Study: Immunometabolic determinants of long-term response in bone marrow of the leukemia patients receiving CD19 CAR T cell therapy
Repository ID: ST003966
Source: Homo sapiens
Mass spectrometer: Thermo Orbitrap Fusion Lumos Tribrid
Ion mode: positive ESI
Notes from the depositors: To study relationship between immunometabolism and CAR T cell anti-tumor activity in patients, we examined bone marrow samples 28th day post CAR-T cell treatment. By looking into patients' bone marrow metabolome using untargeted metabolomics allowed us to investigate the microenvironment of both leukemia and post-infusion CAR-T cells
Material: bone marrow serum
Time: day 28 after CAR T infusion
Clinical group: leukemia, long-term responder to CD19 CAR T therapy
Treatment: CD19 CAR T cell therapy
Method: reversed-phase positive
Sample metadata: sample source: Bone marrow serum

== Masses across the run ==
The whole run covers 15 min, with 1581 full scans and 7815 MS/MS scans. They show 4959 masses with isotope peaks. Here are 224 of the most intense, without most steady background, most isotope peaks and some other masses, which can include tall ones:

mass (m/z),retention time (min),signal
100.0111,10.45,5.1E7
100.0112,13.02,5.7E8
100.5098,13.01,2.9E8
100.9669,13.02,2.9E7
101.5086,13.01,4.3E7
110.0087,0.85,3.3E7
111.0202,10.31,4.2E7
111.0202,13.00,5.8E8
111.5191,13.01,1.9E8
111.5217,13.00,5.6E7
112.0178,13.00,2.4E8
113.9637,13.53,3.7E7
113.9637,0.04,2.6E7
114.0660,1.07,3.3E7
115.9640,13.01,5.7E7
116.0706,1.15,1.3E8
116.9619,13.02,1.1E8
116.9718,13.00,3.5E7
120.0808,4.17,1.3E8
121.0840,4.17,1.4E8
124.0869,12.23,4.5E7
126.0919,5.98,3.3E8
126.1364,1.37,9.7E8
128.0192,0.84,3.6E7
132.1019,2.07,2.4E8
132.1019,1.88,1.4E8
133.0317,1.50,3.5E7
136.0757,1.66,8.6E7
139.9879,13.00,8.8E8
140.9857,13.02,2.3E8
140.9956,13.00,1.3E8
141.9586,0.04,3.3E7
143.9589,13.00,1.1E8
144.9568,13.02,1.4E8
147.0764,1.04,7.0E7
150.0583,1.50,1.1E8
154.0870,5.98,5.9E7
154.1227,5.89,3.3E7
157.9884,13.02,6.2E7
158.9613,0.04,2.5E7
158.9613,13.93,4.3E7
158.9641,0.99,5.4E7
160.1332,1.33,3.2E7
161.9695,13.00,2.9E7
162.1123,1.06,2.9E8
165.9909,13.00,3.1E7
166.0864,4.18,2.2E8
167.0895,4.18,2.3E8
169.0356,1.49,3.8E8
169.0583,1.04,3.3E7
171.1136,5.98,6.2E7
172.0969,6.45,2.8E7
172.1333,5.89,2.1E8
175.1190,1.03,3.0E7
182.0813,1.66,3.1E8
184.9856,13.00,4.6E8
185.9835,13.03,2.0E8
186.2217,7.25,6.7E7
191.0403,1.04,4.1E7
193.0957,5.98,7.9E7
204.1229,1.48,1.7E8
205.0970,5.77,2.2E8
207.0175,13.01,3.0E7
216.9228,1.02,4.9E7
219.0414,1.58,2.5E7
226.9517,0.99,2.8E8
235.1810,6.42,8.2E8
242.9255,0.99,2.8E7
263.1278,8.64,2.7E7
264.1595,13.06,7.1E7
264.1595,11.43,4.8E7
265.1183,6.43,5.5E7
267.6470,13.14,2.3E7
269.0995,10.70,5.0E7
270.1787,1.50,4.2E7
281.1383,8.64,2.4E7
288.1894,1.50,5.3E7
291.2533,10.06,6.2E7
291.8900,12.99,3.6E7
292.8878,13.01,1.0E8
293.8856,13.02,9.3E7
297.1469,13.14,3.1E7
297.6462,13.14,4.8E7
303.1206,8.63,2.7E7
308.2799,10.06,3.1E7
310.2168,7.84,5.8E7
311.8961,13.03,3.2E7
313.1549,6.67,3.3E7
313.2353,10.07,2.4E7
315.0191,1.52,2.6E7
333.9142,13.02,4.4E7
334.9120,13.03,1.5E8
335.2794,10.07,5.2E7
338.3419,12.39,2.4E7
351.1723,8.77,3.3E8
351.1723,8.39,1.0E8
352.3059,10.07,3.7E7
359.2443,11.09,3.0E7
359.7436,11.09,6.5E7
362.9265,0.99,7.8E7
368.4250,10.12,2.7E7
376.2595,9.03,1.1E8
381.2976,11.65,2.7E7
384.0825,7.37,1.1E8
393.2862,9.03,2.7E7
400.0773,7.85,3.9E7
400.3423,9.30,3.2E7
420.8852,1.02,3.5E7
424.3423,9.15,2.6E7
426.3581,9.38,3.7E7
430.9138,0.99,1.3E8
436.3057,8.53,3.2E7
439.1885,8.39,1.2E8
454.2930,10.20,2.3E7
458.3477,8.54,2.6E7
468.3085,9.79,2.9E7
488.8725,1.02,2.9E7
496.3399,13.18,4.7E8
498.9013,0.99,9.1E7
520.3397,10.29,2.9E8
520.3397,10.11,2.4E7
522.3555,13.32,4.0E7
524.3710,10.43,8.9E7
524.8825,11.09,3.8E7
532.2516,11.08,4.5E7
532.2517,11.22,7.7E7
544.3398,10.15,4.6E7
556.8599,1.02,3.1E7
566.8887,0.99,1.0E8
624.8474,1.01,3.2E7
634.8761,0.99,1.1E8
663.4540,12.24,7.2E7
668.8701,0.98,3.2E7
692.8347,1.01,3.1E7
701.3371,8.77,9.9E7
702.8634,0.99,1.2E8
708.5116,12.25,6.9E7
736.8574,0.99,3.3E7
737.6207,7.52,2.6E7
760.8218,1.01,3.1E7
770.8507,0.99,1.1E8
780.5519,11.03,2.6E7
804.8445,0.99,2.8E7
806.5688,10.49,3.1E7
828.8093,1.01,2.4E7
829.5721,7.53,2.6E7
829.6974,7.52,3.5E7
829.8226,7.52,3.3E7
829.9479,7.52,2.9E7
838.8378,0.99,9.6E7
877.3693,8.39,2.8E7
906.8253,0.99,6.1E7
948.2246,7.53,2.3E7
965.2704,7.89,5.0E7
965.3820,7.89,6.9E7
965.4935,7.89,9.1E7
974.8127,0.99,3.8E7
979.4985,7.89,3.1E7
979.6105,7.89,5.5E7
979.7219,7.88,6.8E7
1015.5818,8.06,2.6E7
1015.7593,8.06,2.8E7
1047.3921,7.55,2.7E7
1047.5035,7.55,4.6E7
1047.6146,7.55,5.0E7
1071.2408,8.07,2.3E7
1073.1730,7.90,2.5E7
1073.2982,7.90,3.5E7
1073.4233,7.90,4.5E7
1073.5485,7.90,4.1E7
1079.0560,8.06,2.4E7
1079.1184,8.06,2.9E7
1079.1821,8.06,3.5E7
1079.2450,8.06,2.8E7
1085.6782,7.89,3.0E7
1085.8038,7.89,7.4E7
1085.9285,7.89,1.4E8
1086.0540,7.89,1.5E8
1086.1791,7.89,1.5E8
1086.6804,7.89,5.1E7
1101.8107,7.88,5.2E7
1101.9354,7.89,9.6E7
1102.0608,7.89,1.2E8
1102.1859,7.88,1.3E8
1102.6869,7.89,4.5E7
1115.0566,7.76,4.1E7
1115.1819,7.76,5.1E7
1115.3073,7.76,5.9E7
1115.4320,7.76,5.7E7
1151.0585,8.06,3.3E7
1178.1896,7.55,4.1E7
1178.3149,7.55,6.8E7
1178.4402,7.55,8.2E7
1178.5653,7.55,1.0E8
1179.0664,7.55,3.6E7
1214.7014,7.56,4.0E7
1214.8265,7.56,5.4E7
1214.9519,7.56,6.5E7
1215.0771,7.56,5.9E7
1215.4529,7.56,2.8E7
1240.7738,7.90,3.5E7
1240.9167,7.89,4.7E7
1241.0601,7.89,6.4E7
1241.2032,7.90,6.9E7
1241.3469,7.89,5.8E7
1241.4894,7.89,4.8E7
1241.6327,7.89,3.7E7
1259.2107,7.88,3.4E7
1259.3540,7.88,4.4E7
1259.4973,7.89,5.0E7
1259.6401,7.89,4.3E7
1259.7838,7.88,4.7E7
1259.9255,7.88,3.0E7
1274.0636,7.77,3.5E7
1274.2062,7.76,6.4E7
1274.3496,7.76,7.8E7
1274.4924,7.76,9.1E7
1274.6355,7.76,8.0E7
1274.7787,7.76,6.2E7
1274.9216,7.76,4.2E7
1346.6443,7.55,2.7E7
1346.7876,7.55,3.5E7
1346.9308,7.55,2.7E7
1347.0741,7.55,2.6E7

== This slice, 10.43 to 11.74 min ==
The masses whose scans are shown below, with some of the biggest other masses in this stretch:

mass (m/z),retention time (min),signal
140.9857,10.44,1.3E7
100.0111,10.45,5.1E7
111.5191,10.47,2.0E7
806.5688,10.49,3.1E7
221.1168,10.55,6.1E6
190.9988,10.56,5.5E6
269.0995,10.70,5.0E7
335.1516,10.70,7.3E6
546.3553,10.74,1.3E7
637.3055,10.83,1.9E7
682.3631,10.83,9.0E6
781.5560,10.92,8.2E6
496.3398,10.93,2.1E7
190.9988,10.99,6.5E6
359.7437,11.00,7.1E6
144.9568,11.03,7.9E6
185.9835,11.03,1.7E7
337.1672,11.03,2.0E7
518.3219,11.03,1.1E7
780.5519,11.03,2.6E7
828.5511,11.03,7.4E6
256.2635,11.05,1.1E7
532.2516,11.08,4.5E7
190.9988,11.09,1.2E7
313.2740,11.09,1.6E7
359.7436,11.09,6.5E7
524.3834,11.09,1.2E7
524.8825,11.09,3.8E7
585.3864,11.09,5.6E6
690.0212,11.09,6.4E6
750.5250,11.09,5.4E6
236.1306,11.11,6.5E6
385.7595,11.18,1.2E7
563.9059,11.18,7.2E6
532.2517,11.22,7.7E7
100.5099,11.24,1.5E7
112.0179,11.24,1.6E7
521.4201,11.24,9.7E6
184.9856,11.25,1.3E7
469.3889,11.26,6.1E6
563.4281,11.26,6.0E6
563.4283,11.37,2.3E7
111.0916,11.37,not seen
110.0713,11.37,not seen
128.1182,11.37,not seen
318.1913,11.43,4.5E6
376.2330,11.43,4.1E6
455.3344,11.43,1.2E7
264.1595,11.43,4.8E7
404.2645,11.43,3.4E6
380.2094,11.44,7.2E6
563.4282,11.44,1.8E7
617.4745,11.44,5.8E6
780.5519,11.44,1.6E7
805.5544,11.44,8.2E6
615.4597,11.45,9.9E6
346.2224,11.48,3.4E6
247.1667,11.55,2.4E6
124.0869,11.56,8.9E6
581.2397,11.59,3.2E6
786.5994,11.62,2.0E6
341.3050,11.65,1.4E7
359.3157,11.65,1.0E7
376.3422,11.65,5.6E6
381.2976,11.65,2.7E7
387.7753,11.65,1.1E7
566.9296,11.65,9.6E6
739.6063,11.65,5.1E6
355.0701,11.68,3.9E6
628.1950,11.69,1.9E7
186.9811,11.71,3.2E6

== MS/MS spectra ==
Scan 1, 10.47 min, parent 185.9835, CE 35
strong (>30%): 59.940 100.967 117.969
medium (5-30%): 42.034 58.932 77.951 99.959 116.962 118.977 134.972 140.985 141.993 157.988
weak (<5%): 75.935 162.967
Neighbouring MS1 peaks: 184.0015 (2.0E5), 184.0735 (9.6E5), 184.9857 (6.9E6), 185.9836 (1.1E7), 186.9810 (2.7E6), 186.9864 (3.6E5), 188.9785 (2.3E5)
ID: Likely inorganic or metal-containing ion.

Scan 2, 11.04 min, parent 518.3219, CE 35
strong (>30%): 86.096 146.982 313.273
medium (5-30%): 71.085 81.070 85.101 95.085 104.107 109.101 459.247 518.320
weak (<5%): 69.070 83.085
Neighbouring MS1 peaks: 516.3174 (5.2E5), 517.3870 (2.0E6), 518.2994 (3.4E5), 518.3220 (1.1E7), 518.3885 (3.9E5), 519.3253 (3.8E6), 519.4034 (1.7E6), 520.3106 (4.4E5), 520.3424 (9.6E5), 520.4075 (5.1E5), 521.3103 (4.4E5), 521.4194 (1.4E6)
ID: Losses from the precursor: C3H9N to 459.247. Probably LPC 16:0, C24H50NO7P, as [M+Na]+.

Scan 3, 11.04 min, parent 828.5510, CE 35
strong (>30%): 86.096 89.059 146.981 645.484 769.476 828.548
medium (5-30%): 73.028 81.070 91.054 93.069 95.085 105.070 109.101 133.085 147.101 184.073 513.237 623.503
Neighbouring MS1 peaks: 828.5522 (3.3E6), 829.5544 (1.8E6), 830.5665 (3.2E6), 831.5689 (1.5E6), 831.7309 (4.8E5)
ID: Losses from the precursor: C3H9N to 769.476. Likely formula C46H80NO8P ([M+Na]+, ion C46H80NNaO8P+). Likely class: Glycerophospholipids.

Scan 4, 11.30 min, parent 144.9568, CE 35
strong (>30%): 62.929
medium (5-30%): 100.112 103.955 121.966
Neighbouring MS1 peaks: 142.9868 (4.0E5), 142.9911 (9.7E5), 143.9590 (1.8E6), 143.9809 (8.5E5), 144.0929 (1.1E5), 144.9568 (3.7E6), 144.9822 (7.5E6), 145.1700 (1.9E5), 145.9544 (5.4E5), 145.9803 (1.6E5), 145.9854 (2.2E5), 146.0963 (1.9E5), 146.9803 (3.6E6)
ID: Likely inorganic or metal-containing ion. The spectrum may be mixed.

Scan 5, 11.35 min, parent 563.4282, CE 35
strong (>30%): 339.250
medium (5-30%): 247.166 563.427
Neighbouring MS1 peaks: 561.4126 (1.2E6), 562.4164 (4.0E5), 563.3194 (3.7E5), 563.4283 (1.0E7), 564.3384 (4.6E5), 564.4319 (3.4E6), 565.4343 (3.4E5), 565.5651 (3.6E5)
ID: Best ion formula, uncertain: C32H60NaO6+.

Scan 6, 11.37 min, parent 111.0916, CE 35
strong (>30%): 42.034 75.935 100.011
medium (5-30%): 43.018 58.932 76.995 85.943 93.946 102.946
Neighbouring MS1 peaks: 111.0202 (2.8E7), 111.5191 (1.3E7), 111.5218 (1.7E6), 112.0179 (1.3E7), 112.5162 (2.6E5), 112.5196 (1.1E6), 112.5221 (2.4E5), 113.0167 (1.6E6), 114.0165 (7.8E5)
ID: Best ion formula, uncertain: C6H11N2+. Some main peaks are unassigned, so the spectrum may be mixed.

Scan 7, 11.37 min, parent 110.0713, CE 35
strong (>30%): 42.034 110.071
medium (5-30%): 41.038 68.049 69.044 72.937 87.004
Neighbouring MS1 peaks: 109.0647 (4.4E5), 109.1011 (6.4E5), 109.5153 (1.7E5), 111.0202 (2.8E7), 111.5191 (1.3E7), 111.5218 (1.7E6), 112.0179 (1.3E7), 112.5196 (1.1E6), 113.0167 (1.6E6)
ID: Peaks explained: 69.044 C3H5N2+, 42.034 C2H4N+, 41.038 C3H5+. Ion formula C5H8N3+; adduct and structure open.

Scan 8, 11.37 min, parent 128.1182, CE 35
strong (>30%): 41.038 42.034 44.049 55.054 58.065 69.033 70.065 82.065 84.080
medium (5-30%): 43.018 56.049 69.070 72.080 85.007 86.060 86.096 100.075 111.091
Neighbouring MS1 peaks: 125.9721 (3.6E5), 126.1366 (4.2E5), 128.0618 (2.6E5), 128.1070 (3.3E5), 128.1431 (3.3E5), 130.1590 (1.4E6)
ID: Ion formula C6H14N3+; adduct and structure open.

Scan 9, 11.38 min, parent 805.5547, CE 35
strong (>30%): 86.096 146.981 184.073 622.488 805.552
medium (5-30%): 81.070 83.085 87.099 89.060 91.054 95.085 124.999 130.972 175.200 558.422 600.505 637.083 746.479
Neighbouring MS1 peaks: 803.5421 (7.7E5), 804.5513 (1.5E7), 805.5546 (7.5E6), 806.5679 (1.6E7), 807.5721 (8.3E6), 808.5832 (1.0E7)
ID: Losses from the precursor: C3H9N to 746.479. Best ion formula, uncertain: C46H79NO8P+. The selected precursor is its M+1 isotope peak.

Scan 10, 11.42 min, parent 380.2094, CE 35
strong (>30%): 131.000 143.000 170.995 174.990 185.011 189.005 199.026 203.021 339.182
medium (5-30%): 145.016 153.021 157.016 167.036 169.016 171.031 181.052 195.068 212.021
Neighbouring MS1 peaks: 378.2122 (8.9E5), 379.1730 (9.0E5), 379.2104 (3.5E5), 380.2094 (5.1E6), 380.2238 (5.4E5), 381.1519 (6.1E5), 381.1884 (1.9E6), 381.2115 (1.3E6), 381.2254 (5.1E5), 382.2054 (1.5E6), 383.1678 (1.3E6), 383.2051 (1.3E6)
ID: Likely metal adduct ion. A better scan would help confirm this.

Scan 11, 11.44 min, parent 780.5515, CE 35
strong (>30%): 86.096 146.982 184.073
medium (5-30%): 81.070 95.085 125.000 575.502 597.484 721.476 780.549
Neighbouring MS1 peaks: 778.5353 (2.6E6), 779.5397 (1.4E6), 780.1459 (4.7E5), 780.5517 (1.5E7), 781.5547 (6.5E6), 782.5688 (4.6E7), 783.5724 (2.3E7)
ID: Ion formula C42H80NNaO8P+; adduct and structure open. Another ion of the same compound would help confirm this.

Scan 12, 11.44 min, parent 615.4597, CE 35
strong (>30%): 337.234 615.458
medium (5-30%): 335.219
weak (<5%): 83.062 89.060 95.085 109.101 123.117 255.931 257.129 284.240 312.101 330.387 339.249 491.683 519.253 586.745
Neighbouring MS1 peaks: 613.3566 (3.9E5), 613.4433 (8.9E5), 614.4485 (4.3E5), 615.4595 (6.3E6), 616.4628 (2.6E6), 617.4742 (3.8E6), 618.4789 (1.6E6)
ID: Assigned ions: 339.249 C18H36NaO4+, 337.234 C18H34NaO4+, 335.219 C18H32NaO4+, 123.117 C9H15+, 109.101 C8H13+, 95.085 C7H11+. Best ion formula, uncertain: C36H64NaO6+.

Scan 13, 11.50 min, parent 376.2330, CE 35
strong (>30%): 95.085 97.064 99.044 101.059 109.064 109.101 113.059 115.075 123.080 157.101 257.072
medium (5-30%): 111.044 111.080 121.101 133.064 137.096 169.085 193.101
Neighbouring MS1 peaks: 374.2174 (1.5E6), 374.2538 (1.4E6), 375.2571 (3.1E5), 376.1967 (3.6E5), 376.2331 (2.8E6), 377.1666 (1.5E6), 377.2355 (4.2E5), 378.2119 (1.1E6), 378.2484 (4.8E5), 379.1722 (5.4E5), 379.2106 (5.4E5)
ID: Likely formula C18H30O7 ([M+NH4]+, ion C18H34NO7+).

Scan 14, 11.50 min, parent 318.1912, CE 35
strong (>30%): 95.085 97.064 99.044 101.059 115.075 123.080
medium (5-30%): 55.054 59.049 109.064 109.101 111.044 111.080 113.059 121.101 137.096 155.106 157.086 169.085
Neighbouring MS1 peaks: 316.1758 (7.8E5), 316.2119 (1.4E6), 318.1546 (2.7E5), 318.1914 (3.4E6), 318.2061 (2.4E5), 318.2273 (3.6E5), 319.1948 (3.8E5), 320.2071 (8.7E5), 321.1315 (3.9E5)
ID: Likely formula C15H24O6 ([M+NH4]+, ion C15H28NO6+).
Structure candidates for C15H24O6 [M+NH4]+, most likely first: 11% CC=COC1C(C2COC(C)(C)O2)OC2OC(C)(C)OC21; 89% other

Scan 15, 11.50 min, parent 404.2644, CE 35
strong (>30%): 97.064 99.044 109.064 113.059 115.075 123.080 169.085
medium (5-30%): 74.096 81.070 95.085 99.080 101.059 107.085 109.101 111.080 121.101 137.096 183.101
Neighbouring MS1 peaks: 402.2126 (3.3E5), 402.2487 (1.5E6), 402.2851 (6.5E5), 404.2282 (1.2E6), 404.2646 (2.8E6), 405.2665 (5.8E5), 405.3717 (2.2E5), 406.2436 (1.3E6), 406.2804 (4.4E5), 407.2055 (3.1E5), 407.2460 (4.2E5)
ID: Ion formula C20H38NO7+; adduct and structure open.

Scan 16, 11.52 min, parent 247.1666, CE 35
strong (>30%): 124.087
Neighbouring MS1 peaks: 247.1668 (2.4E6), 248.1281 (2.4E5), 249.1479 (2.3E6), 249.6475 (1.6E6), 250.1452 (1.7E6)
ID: Best ion formula, uncertain: C12H19N6+.

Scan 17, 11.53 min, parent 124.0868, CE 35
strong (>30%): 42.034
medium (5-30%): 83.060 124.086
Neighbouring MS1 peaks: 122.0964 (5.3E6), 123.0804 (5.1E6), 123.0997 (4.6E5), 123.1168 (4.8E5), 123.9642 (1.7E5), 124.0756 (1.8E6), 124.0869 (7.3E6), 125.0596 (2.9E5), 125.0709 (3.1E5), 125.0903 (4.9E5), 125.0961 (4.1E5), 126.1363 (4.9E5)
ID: Ion formula C6H10N3+; adduct and structure open.

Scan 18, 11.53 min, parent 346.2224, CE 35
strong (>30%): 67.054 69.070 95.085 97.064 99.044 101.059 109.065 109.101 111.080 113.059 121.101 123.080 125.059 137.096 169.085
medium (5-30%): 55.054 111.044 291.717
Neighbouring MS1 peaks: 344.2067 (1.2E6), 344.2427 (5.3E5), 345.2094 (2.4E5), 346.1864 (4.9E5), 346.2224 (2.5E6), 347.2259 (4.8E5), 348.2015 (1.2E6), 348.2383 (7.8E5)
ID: Ion formula C17H32NO6+; adduct and structure open.

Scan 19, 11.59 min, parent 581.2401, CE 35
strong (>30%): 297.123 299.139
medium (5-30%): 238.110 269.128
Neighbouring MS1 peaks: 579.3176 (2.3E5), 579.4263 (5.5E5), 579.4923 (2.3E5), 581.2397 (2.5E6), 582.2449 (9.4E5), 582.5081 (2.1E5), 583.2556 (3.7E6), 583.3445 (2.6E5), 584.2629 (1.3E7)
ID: Fragment formulas: 299.139 C17H19N2O3+, 297.123 C17H17N2O3+, 269.128 C16H17N2O2+. Best ion formula, uncertain: C33H33N4O6+.

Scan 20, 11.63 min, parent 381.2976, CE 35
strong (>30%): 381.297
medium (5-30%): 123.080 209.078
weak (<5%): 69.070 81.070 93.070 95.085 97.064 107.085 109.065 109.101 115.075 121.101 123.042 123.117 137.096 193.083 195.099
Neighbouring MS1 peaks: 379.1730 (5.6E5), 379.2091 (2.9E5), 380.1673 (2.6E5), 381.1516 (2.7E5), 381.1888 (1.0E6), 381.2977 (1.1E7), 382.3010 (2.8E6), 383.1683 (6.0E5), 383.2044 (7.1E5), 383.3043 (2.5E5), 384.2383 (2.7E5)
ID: Probably MG 18:0, C21H42O4, as [M+Na]+. Another ion of the same compound would help confirm this.

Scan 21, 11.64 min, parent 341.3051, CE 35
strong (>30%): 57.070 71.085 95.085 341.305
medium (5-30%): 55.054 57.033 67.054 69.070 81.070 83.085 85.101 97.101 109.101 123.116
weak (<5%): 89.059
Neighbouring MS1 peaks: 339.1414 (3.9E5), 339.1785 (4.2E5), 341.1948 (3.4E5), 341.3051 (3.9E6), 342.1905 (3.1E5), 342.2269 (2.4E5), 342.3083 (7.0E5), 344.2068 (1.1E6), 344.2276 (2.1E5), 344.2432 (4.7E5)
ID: Ion formula C21H41O3+; adduct and structure open. Likely class: Glycerolipids.

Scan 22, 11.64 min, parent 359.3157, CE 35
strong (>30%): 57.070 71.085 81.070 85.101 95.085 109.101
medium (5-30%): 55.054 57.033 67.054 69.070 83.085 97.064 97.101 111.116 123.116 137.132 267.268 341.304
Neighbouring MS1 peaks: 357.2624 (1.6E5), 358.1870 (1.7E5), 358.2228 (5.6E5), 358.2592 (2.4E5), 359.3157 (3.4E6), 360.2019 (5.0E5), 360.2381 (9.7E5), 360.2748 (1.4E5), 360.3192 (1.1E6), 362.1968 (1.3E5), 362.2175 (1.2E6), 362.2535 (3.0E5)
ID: Appears at about the same time as scan 20, and together they fit one molecule, C21H42O4, as [M+Na]+ there and [M+H]+ here. [M+H]+ of MG 18:0, C21H42O4; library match, given at the level the spectrum supports. (monoacylglycerol)

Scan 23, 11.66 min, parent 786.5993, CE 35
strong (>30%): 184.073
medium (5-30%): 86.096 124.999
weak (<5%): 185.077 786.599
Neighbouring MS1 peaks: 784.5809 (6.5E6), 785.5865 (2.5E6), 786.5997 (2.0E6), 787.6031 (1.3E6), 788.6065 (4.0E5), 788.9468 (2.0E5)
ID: Assigned ions: 184.073 C5H15NO4P+, 124.999 C2H6O4P+, 86.096 C5H12N+. Lipid: PC 36:2 (C44H84NO8P, [M+H]+).

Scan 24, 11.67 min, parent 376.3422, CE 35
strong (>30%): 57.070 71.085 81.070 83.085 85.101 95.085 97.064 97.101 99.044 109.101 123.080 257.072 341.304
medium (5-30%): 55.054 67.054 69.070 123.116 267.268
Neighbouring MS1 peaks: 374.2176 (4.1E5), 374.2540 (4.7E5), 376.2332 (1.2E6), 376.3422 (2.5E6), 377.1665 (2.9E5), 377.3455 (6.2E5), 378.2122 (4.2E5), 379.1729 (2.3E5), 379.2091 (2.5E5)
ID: Elutes with scan 20, and the two masses fit one molecule, C21H42O4, as [M+Na]+ there and [M+NH4]+ here. Losses from the precursor: H2O + NH3 to 341.304. Fragments: 341.304 C21H41O3+, 95.085 C7H11+, 71.085 C5H11+, 57.070 C4H9+. Probably MG 18:0, C21H42O4, as [M+NH4]+.

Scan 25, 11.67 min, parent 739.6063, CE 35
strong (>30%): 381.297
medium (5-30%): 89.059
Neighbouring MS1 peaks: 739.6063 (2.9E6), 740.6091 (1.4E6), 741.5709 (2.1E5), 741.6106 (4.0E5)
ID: Appears at about the same time as scan 20, and the two masses fit one molecule, C21H42O4, as [M+Na]+ there and [2M+Na]+ here. The ion is then C42H84NaO8+.

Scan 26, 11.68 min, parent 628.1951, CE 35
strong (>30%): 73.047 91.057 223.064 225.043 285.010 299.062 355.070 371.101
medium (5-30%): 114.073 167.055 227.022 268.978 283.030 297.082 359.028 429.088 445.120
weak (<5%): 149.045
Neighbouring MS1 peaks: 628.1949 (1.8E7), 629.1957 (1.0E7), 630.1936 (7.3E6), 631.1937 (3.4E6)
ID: Likely siloxane background ion.

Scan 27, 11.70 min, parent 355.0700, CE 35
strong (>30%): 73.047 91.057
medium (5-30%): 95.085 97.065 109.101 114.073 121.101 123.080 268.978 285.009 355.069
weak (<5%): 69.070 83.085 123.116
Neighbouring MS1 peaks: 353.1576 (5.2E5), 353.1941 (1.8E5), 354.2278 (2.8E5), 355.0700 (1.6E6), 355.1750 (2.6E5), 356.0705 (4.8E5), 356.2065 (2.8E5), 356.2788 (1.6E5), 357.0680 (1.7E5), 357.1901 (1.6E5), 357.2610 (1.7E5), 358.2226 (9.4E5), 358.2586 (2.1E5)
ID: Likely siloxane background ion.

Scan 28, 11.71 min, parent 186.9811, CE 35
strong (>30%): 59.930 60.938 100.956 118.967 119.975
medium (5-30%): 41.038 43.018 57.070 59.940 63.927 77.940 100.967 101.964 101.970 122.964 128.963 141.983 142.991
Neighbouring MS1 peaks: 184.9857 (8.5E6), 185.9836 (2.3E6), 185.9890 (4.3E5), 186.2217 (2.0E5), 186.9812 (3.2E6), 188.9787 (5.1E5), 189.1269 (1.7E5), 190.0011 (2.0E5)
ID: Likely inorganic or metal-containing ion.

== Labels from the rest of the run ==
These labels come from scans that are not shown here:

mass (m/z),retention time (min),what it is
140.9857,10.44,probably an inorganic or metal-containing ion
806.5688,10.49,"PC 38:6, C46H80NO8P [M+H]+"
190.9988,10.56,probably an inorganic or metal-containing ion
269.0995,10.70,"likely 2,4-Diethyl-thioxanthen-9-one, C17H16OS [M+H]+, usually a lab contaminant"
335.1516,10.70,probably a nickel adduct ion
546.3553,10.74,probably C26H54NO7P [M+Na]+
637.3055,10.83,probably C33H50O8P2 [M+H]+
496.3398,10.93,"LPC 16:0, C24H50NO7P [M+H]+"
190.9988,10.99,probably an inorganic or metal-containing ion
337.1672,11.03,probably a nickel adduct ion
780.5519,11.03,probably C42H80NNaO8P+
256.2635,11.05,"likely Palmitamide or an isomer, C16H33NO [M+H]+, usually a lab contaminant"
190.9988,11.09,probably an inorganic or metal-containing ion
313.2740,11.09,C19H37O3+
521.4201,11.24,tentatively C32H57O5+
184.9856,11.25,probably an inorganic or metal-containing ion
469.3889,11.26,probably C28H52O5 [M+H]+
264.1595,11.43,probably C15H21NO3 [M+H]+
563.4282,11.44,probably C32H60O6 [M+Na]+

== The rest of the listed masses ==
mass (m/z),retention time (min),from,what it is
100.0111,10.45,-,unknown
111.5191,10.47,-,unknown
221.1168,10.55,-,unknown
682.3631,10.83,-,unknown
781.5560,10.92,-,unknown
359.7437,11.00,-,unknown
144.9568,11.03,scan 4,probably an inorganic or metal-containing ion
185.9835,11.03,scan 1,probably an inorganic or metal-containing ion
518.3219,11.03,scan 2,"likely LPC 16:0, C24H50NO7P [M+Na]+"
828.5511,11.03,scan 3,probably C46H80NO8P [M+Na]+
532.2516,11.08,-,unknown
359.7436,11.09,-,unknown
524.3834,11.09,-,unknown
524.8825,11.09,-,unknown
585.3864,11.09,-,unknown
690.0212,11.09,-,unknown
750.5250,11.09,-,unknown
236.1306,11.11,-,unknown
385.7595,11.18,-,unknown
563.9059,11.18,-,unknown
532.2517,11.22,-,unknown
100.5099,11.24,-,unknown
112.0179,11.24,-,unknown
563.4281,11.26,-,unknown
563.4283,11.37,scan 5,tentatively C32H60NaO6+
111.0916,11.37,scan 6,"tentatively C6H11N2+ (the spectrum may be mixed) (not in the survey scan, so doubtful)"
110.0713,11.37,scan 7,"C5H8N3+ (not in the survey scan, so doubtful)"
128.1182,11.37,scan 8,"C6H14N3+ (not in the survey scan, so doubtful)"
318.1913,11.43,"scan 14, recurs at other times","probably C15H24O6 [M+NH4]+ (perhaps background, or a peak's tail)"
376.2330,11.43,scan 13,probably C18H30O7 [M+NH4]+
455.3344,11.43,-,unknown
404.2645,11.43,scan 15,C20H38NO7+
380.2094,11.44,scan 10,probably a metal adduct ion
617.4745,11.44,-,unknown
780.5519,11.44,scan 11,probably C42H80NNaO8P+
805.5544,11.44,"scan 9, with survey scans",probably an isotope peak of 804.5510
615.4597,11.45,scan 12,tentatively C36H64NaO6+
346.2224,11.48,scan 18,C17H32NO6+
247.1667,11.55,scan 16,tentatively C12H19N6+
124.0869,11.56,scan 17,C6H10N3+
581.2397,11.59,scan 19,tentatively C33H33N4O6+
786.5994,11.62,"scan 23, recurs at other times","PC 36:2, C44H84NO8P [M+H]+ (perhaps background, or a peak's tail)"
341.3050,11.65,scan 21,C21H41O3+
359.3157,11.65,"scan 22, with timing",probably [M+H]+ of the molecule that gives 381.2976 (likely MG 18:0)
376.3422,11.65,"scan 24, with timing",probably [M+NH4]+ of the molecule that gives 381.2976 (likely MG 18:0)
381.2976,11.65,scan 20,"likely MG 18:0, C21H42O4 [M+Na]+"
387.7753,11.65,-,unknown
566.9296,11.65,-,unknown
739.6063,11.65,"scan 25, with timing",probably [2M+Na]+ of the molecule that gives 381.2976 (likely MG 18:0)
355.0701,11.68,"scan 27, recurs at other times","probably a siloxane background ion (perhaps background, or a peak's tail)"
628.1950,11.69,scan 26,probably a siloxane background ion
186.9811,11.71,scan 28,probably an inorganic or metal-containing ion

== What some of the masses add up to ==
- At 11.65 min, 4 masses probably come from one molecule, likely MG 18:0 (C21H42O4): 381.2976 [M+Na]+, 359.3157 [M+H]+, 376.3422 [M+NH4]+ and 739.6063 [2M+Na]+.